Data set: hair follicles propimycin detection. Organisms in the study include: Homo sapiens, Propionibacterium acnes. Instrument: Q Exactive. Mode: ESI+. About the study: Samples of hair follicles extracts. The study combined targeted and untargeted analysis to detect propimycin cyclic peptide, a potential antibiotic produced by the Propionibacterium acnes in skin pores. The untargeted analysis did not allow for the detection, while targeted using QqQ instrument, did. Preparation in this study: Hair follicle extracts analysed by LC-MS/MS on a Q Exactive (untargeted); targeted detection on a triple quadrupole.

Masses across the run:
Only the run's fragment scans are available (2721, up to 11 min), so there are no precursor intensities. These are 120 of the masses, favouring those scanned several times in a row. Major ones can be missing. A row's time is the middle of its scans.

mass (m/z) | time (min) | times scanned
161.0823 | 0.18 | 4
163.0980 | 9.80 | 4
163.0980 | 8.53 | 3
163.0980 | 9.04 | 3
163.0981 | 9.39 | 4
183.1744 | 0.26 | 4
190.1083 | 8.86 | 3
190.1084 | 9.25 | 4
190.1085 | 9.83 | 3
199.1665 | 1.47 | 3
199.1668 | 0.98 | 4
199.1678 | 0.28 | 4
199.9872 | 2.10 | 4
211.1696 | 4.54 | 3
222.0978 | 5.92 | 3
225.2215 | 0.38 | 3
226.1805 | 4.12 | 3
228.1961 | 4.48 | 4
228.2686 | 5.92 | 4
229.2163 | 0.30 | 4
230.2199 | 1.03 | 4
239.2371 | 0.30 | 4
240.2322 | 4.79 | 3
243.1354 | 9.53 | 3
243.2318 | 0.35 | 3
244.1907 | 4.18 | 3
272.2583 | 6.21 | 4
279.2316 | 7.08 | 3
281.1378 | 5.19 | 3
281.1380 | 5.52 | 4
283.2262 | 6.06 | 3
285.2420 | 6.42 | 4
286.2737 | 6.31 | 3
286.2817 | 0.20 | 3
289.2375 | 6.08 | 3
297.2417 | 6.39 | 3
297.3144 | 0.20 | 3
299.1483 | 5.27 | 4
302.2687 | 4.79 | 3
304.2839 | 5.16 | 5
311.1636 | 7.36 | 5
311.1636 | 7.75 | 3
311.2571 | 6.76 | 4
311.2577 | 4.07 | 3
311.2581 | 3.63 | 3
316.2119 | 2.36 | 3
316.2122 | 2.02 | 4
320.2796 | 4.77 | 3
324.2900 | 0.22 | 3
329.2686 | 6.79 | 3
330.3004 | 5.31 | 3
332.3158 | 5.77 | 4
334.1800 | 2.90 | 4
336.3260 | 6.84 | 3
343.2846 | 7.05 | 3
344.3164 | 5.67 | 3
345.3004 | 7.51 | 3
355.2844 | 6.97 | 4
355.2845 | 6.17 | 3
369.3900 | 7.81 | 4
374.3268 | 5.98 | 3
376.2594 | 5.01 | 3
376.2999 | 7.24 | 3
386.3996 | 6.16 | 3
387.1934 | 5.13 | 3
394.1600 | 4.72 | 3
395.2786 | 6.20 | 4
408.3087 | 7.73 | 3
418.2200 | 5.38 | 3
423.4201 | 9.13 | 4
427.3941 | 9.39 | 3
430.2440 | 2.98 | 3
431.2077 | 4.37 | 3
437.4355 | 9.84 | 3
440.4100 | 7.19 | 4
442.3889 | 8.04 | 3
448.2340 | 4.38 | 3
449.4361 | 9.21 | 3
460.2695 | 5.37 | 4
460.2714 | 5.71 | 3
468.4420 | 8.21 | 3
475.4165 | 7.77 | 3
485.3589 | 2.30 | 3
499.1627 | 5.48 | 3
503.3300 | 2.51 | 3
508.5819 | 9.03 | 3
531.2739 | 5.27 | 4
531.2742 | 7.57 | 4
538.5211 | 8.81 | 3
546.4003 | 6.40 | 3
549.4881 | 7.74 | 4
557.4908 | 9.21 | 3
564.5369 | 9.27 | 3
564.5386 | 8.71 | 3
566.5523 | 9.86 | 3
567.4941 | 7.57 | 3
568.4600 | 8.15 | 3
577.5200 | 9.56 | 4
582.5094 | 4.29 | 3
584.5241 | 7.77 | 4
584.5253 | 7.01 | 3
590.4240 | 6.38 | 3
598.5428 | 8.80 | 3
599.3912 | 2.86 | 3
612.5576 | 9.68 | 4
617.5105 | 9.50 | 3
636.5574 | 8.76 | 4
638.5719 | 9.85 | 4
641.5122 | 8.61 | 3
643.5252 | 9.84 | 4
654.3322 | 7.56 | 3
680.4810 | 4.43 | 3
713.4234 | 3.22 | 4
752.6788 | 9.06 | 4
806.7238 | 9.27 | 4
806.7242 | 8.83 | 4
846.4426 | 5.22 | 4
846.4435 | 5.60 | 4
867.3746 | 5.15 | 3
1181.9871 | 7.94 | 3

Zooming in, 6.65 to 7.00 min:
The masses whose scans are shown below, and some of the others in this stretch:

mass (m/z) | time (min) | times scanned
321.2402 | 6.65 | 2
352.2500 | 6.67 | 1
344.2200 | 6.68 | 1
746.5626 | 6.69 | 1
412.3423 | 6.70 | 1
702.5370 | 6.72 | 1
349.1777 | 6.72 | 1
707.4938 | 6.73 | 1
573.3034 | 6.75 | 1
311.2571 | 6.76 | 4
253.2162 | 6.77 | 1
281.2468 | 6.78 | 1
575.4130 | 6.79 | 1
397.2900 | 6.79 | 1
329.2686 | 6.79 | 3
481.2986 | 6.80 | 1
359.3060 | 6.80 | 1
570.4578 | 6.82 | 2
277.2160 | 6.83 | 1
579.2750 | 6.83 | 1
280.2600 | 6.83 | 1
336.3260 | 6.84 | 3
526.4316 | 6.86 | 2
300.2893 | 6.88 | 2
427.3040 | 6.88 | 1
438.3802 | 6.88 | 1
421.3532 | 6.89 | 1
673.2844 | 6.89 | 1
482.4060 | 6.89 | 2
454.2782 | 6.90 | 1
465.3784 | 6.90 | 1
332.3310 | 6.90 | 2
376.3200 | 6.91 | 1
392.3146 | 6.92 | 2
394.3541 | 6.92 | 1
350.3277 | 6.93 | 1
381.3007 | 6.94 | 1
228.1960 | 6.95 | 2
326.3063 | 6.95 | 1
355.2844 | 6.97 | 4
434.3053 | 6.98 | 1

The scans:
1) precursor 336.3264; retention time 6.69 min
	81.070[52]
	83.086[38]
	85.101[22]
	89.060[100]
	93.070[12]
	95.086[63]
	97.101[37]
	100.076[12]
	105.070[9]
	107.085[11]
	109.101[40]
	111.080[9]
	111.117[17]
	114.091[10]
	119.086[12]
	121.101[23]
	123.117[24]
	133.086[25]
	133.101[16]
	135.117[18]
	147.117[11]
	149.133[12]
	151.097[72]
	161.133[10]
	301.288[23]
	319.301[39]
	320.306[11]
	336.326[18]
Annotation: Ion formula probably C22H42NO+. (p = 0.87).
Fragment ions: 336.326 C22H42NO+ precursor; 319.301 C22H39O+ (NH3 lost); 301.288 C22H37+ (H2O + NH3 lost); 161.133 C12H17+; 147.117 C11H15+; 133.101 C10H13+; 119.086 C9H11+; 114.091 C6H12NO+; 111.117 C8H15+; 111.080 C7H11O+; 109.101 C8H13+; 107.085 C8H11+; 105.070 C8H9+; 100.076 C5H10NO+; 97.101 C7H13+; 95.086 C7H11+; 93.070 C7H9+; 85.101 C6H13+; 83.086 C6H11+; 81.070 C6H9+

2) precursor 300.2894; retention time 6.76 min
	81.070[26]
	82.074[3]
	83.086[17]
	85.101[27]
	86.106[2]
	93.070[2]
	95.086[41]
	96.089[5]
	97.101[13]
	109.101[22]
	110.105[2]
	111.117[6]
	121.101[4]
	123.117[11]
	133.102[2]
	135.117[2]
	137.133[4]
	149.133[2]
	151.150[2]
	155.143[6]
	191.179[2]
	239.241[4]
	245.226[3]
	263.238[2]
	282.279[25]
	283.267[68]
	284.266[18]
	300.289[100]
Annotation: Ion formula C18H38NO2+; adduct and structure open. (p = 1.00).
Fragment ions: 300.289 C18H38NO2+ precursor; 282.279 C18H36NO+ (H2O lost); 155.143 C10H19O+; 137.133 C10H17+; 111.117 C8H15+; 109.101 C8H13+; 97.101 C7H13+; 95.086 C7H11+; 85.101 C6H13+; 83.086 C6H11+; 81.070 C6H9+

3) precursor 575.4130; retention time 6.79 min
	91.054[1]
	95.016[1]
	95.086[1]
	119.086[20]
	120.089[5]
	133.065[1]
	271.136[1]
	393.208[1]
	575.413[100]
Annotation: Ion C29H60NaO9+, likely [M+Na]+ of C29H60O9; structure open. (p = 0.90). Likely class: Organooxygen compounds. This ion alone may not settle the call.
Fragment ions: 575.413 C29H60NaO9+ precursor; 133.065 C9H9O+; 119.086 C9H11+

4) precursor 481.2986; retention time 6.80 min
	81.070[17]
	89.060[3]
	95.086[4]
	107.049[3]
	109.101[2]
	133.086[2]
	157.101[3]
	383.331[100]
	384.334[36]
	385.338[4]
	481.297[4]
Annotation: Tentatively CC(C)CCCC(C)C1CCC2C3C(=O)C=C4CC(OS(=O)(=O)O)CCC4(C)C3CCC12C or a related isomer (C27H44O5S, [M+H]+). (p = 0.51). Likely class: Steroids and steroid derivatives.
Fragment ions: 481.297 C27H45O5S+ precursor; 383.331 C27H43O+ (H2O4S lost); 95.086 C7H11+; 81.070 C6H9+
Candidates for C27H44O5S [M+H]+, with the chance of each: CC(C)CCCC(C)C1CCC2C3C(=O)C=C4CC(OS(=O)(=O)O)CCC4(C)C3CCC12C: 0.37; CC(C)CCCC(C)C1CCC2C3CC(=O)C4=CC(OS(=O)(=O)O)CCC4(C)C3CCC12C (in silico): 0.03; other: 0.60

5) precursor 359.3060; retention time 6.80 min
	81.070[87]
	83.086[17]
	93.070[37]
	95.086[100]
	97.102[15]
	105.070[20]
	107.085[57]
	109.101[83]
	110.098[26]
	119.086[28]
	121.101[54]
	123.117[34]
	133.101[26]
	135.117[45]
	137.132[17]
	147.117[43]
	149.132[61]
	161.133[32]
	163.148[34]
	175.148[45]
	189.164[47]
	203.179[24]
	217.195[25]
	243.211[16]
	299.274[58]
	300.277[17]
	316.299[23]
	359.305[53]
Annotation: Precursor loses HNCO to 316.299. Ranked ion formulas (unconfirmed): C23H39N2O+, score 0.64. If right, neutral C23H38N2O, [M+H]+. If C23H39N2O+: assigned ions: 316.299 C22H38N+, 299.274 C22H35+, 243.211 C18H27+, 217.195 C16H25+, 203.179 C15H23+, 189.164 C14H21+, 175.148 C13H19+, 163.148 C12H19+, 161.133 C12H17+, 147.117 C11H15+, 137.132 C10H17+, 133.101 C10H13+, 119.086 C9H11+, 109.101 C8H13+, 107.085 C8H11+, 105.070 C8H9+, 97.102 C7H13+, 95.086 C7H11+, 93.070 C7H9+, 83.086 C6H11+, 81.070 C6H9+.

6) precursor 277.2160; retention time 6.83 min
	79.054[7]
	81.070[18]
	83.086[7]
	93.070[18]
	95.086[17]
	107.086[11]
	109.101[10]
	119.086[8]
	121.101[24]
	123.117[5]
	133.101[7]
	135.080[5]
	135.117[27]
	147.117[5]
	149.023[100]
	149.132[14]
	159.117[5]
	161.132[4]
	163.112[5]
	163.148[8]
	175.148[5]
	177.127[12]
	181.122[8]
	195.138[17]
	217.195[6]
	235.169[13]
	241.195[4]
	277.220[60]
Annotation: Precursor loses C3H6 to 235.169. Small ions: 163.148 C12H19+, 163.112 C11H15O+, 147.117 C11H15+, 133.101 C10H13+, 119.086 C9H11+, 109.101 C8H13+, 107.086 C8H11+, 95.086 C7H11+, 93.070 C7H9+, 83.086 C6H11+, 81.070 C6H9+, 79.054 C6H7+.

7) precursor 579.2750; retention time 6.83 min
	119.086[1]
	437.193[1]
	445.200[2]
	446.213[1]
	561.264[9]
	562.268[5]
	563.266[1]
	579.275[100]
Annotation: Precursor loses H2O to 561.264. Small ions: 119.086 C9H11+.

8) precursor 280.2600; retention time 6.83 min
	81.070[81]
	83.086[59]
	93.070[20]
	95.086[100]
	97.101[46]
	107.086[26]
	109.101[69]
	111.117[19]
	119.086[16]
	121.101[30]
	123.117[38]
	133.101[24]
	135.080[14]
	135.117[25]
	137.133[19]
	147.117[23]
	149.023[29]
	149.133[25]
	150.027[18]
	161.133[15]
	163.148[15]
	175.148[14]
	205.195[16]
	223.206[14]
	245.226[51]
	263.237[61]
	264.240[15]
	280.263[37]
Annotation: No annotation.

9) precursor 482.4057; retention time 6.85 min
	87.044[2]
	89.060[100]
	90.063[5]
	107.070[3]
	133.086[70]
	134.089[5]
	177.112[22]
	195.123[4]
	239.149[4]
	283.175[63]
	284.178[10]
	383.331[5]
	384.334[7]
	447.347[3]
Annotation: Ion C25H56NO7+, likely [M+NH4]+ of C25H52O7; structure open. (p = 0.82).
Fragment ions: 283.175 C12H27O7+; 239.149 C10H23O6+; 195.123 C8H19O5+
Candidates for C25H52O7 [M+NH4]+, with the chance of each: CCCCCCCCCCCCCOCCOCCOCCOCCOCCOCCO: 0.13; CCCCCCCCCCCC(C)OCCOCCOCCOCCOCCOCCO (in silico): 0.07; other: 0.80

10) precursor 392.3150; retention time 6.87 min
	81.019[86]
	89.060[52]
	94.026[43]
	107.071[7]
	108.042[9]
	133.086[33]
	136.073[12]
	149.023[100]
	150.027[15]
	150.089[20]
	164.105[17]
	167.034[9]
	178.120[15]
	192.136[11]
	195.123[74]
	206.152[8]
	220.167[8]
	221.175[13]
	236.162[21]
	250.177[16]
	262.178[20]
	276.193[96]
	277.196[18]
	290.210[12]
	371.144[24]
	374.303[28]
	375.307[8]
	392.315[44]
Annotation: Ion C22H43NNaO3+, likely [M+Na]+ of C22H43NO3; structure open. (p = 0.75).
Fragment ions: 392.315 C22H43NNaO3+ precursor; 374.303 C22H41NNaO2+ (H2O lost); 290.210 C16H29NNaO2+; 276.193 C15H27NNaO2+; 262.178 C14H25NNaO2+; 250.177 C13H25NNaO2+; 236.162 C12H23NNaO2+; 220.167 C12H23NNaO+; 206.152 C11H21NNaO+; 192.136 C10H19NNaO+; 178.120 C9H17NNaO+; 164.105 C8H15NNaO+; 150.089 C7H13NNaO+; 136.073 C6H11NNaO+; 108.042 C4H7NNaO+; 107.071 C4H11O3+; 94.026 C3H5NNaO+

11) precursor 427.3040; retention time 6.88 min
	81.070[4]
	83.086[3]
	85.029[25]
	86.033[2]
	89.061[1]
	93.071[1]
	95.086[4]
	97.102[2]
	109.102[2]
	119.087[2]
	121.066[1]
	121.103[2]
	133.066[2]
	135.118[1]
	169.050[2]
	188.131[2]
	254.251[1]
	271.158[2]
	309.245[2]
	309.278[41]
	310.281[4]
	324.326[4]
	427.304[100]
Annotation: Ion C22H44NaO6+, likely [M+Na]+ of C22H44O6; structure open. (p = 0.82). Likely class: Glycerolipids. This ion alone may not settle the call.
Fragment ions: 427.304 C22H44NaO6+ precursor; 309.278 C20H37O2+; 109.102 C8H13+; 97.102 C7H13+; 95.086 C7H11+; 85.029 C4H5O2+; 83.086 C6H11+; 81.070 C6H9+

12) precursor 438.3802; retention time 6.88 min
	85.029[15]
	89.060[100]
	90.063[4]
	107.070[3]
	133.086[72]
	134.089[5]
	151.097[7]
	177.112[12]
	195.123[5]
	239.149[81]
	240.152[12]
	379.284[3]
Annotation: Ion C23H52NO6+, likely [M+NH4]+ of C23H48O6; structure open. (p = 0.90). Likely class: Organooxygen compounds.
Fragment ions: 239.149 C10H23O6+; 195.123 C8H19O5+; 151.097 C6H15O4+; 85.029 C4H5O2+
Candidates for C23H48O6 [M+NH4]+, with the chance of each: 2-[2-[2-[2-(2-tridecoxyethoxy)ethoxy]ethoxy]ethoxy]ethanol, CCCCCCCCCCCCCOCCOCCOCCOCCOCCO: 0.13; CCCCCCCCCCCC(C)OCCOCCOCCOCCOCCO (in silico): 0.08; CCCCCCCC(CCCCC)OCCOCCOCCOCCOCCO: 0.03; other: 0.76

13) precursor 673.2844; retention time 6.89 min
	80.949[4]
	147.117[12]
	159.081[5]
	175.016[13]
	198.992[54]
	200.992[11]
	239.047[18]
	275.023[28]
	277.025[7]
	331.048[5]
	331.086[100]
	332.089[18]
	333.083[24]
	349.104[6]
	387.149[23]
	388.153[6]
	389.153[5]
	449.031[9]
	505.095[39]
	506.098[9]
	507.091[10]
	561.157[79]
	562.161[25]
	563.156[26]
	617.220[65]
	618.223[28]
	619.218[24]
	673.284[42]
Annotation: Precursor loses C4H8 to 617.220. Small ions: 147.117 C11H15+.

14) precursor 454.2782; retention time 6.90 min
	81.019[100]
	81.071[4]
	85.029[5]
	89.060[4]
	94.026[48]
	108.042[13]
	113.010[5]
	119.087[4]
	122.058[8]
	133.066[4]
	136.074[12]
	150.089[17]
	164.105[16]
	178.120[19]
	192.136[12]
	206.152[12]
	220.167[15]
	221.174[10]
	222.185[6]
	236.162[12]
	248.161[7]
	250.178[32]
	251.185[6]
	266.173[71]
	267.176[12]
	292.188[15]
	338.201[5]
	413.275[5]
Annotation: Ion formula probably C22H41NNaO7+. (p = 0.59).
Fragment ions: 292.188 C15H27NNaO3+; 266.173 C13H25NNaO3+; 251.185 C12H27O5+; 250.178 C13H25NNaO2+; 248.161 C13H23NNaO2+; 236.162 C12H23NNaO2+; 222.185 C14H24NO+; 221.174 C11H25O4+; 220.167 C12H23NNaO+; 206.152 C11H21NNaO+; 192.136 C10H19NNaO+; 178.120 C9H17NNaO+; 164.105 C8H15NNaO+; 150.089 C7H13NNaO+; 136.074 C6H11NNaO+; 122.058 C5H9NNaO+; 108.042 C4H7NNaO+; 94.026 C3H5NNaO+; 89.060 C4H9O2+; 85.029 C4H5O2+; 81.071 C6H9+

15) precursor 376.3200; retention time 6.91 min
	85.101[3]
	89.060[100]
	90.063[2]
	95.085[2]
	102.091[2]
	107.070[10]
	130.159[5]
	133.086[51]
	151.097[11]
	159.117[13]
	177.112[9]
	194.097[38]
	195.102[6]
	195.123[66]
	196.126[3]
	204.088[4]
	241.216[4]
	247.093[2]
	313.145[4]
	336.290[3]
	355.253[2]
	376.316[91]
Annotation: Small ions: 159.117 C12H15+, 133.086 C6H13O3+, 130.159 C8H20N+, 107.070 C4H11O3+, 89.060 C4H9O2+.

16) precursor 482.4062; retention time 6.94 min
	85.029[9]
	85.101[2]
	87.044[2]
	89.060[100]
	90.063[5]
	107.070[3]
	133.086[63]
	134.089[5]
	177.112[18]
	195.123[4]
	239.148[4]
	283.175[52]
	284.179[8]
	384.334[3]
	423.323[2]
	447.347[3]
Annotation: Ion C25H56NO7+, likely [M+NH4]+ of C25H52O7; structure open. (p = 0.82).
Fragment ions: 283.175 C12H27O7+; 85.029 C4H5O2+
Candidates for C25H52O7 [M+NH4]+, with the chance of each: CCCCCCCCCCCCCOCCOCCOCCOCCOCCOCCO: 0.13; CCCCCCCCCCCC(C)OCCOCCOCCOCCOCCOCCO (in silico): 0.07; other: 0.80

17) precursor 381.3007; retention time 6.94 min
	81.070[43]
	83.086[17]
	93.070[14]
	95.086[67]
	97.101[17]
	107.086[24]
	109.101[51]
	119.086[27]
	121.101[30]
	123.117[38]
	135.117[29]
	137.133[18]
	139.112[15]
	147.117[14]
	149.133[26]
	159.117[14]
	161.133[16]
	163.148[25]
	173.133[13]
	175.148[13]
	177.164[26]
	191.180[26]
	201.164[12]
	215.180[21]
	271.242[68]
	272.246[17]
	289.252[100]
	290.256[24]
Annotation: Ion C23H41O4+, likely [M+H]+ of C23H40O4; structure open. (p = 0.83).
Fragment ions: 289.252 C20H33O+ (C3H8O3 lost); 271.242 C20H31+; 201.164 C15H21+; 191.180 C14H23+; 177.164 C13H21+; 175.148 C13H19+; 173.133 C13H17+; 163.148 C12H19+; 161.133 C12H17+; 159.117 C12H15+; 147.117 C11H15+; 139.112 C9H15O+; 137.133 C10H17+; 119.086 C9H11+; 109.101 C8H13+; 107.086 C8H11+; 97.101 C7H13+; 95.086 C7H11+; 93.070 C7H9+; 83.086 C6H11+; 81.070 C6H9+

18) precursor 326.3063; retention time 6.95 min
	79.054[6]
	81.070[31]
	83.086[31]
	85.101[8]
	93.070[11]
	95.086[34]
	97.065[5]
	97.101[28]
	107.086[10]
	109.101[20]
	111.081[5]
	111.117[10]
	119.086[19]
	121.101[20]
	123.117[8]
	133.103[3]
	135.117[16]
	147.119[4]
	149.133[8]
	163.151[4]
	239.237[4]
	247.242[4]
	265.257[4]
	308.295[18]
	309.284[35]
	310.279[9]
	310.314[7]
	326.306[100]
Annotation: Ion formula C20H40NO2+; adduct and structure open. (p = 1.00). Likely class: Organonitrogen compounds.
Fragment ions: 326.306 C20H40NO2+ precursor; 308.295 C20H38NO+ (H2O lost); 247.242 C18H31+; 239.237 C16H31O+ (C4H9NO lost); 119.086 C9H11+; 111.117 C8H15+; 111.081 C7H11O+; 109.101 C8H13+; 107.086 C8H11+; 97.101 C7H13+; 97.065 C6H9O+; 95.086 C7H11+; 93.070 C7H9+; 85.101 C6H13+; 83.086 C6H11+; 81.070 C6H9+; 79.054 C6H7+

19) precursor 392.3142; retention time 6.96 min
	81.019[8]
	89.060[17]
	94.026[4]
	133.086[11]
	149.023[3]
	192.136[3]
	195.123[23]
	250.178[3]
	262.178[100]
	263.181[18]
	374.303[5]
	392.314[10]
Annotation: Ion formula probably C22H43NNaO3+. (p = 0.51).
Fragment ions: 392.314 C22H43NNaO3+ precursor; 374.303 C22H41NNaO2+ (H2O lost); 262.178 C14H25NNaO2+

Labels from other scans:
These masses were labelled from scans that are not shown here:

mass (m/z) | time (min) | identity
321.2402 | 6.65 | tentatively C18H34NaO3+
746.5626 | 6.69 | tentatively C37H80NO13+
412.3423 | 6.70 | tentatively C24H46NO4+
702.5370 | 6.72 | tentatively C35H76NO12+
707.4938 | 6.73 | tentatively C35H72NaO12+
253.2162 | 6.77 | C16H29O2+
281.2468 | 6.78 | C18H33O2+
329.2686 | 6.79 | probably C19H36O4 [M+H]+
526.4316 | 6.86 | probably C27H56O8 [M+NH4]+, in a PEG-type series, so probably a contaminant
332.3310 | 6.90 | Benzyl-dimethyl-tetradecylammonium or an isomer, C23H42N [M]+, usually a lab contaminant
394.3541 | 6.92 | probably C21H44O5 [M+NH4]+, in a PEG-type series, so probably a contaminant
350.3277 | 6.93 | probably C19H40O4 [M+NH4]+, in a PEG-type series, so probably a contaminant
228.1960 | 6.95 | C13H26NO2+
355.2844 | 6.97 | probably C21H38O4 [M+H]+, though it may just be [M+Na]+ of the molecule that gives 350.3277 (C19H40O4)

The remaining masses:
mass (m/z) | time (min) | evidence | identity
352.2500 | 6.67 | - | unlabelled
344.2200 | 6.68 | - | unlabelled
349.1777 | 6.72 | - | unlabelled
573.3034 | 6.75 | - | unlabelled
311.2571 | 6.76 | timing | probably [M+H-H2O]+ of the molecule that gives 329.2686 (C19H36O4)
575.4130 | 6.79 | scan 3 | probably C29H60O9 [M+Na]+
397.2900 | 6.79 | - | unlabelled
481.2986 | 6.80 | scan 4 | tentatively CC(C)CCCC(C)C1CCC2C3C(=O)C=C4CC(OS(=O)(=O)O)CCC4(C)C3CCC12C or an isomer, C27H44O5S [M+H]+
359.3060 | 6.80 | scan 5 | unlabelled
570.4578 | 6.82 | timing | probably [M+NH4]+ of the molecule that gives 575.4130 (C29H60O9)
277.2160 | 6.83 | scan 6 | unlabelled
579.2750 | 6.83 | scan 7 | unlabelled
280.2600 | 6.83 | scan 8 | unlabelled
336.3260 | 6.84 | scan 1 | tentatively C22H42NO+
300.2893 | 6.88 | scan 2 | C18H38NO2+
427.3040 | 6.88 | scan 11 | probably C22H44O6 [M+Na]+
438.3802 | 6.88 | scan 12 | probably C23H48O6 [M+NH4]+, in a PEG-type series, so probably a contaminant
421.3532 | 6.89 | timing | probably [M+H]+ of the molecule that gives 438.3802 (C23H48O6), in a PEG-type series, so probably a contaminant
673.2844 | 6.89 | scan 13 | unlabelled
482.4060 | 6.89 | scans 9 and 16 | probably C25H52O7 [M+NH4]+, in a PEG-type series, so probably a contaminant
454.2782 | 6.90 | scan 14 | tentatively C22H41NNaO7+
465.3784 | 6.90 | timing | probably [M+H]+ of the molecule that gives 482.4060 (C25H52O7), in a PEG-type series, so probably a contaminant
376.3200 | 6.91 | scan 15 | unlabelled
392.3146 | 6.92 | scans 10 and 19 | probably C22H43NO3 [M+Na]+
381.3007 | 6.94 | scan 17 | probably C23H40O4 [M+H]+
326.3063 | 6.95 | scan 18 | C20H40NO2+
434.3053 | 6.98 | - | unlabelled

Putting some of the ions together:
- At 6.79 min, 2 masses probably come from one molecule, C29H60O9: 575.4130 [M+Na]+ and 570.4578 [M+NH4]+.
- At 6.79 min, 2 masses probably come from one molecule, C19H36O4: 329.2686 [M+H]+ and 311.2571 [M+H-H2O]+.
- At 6.88 min, 2 masses probably come from one molecule, C23H48O6, in a PEG-type series, so probably a contaminant: 438.3802 [M+NH4]+ and 421.3532 [M+H]+.
- At 6.89 min, 2 masses probably come from one molecule, C25H52O7, in a PEG-type series, so probably a contaminant: 482.4060 [M+NH4]+ and 465.3784 [M+H]+.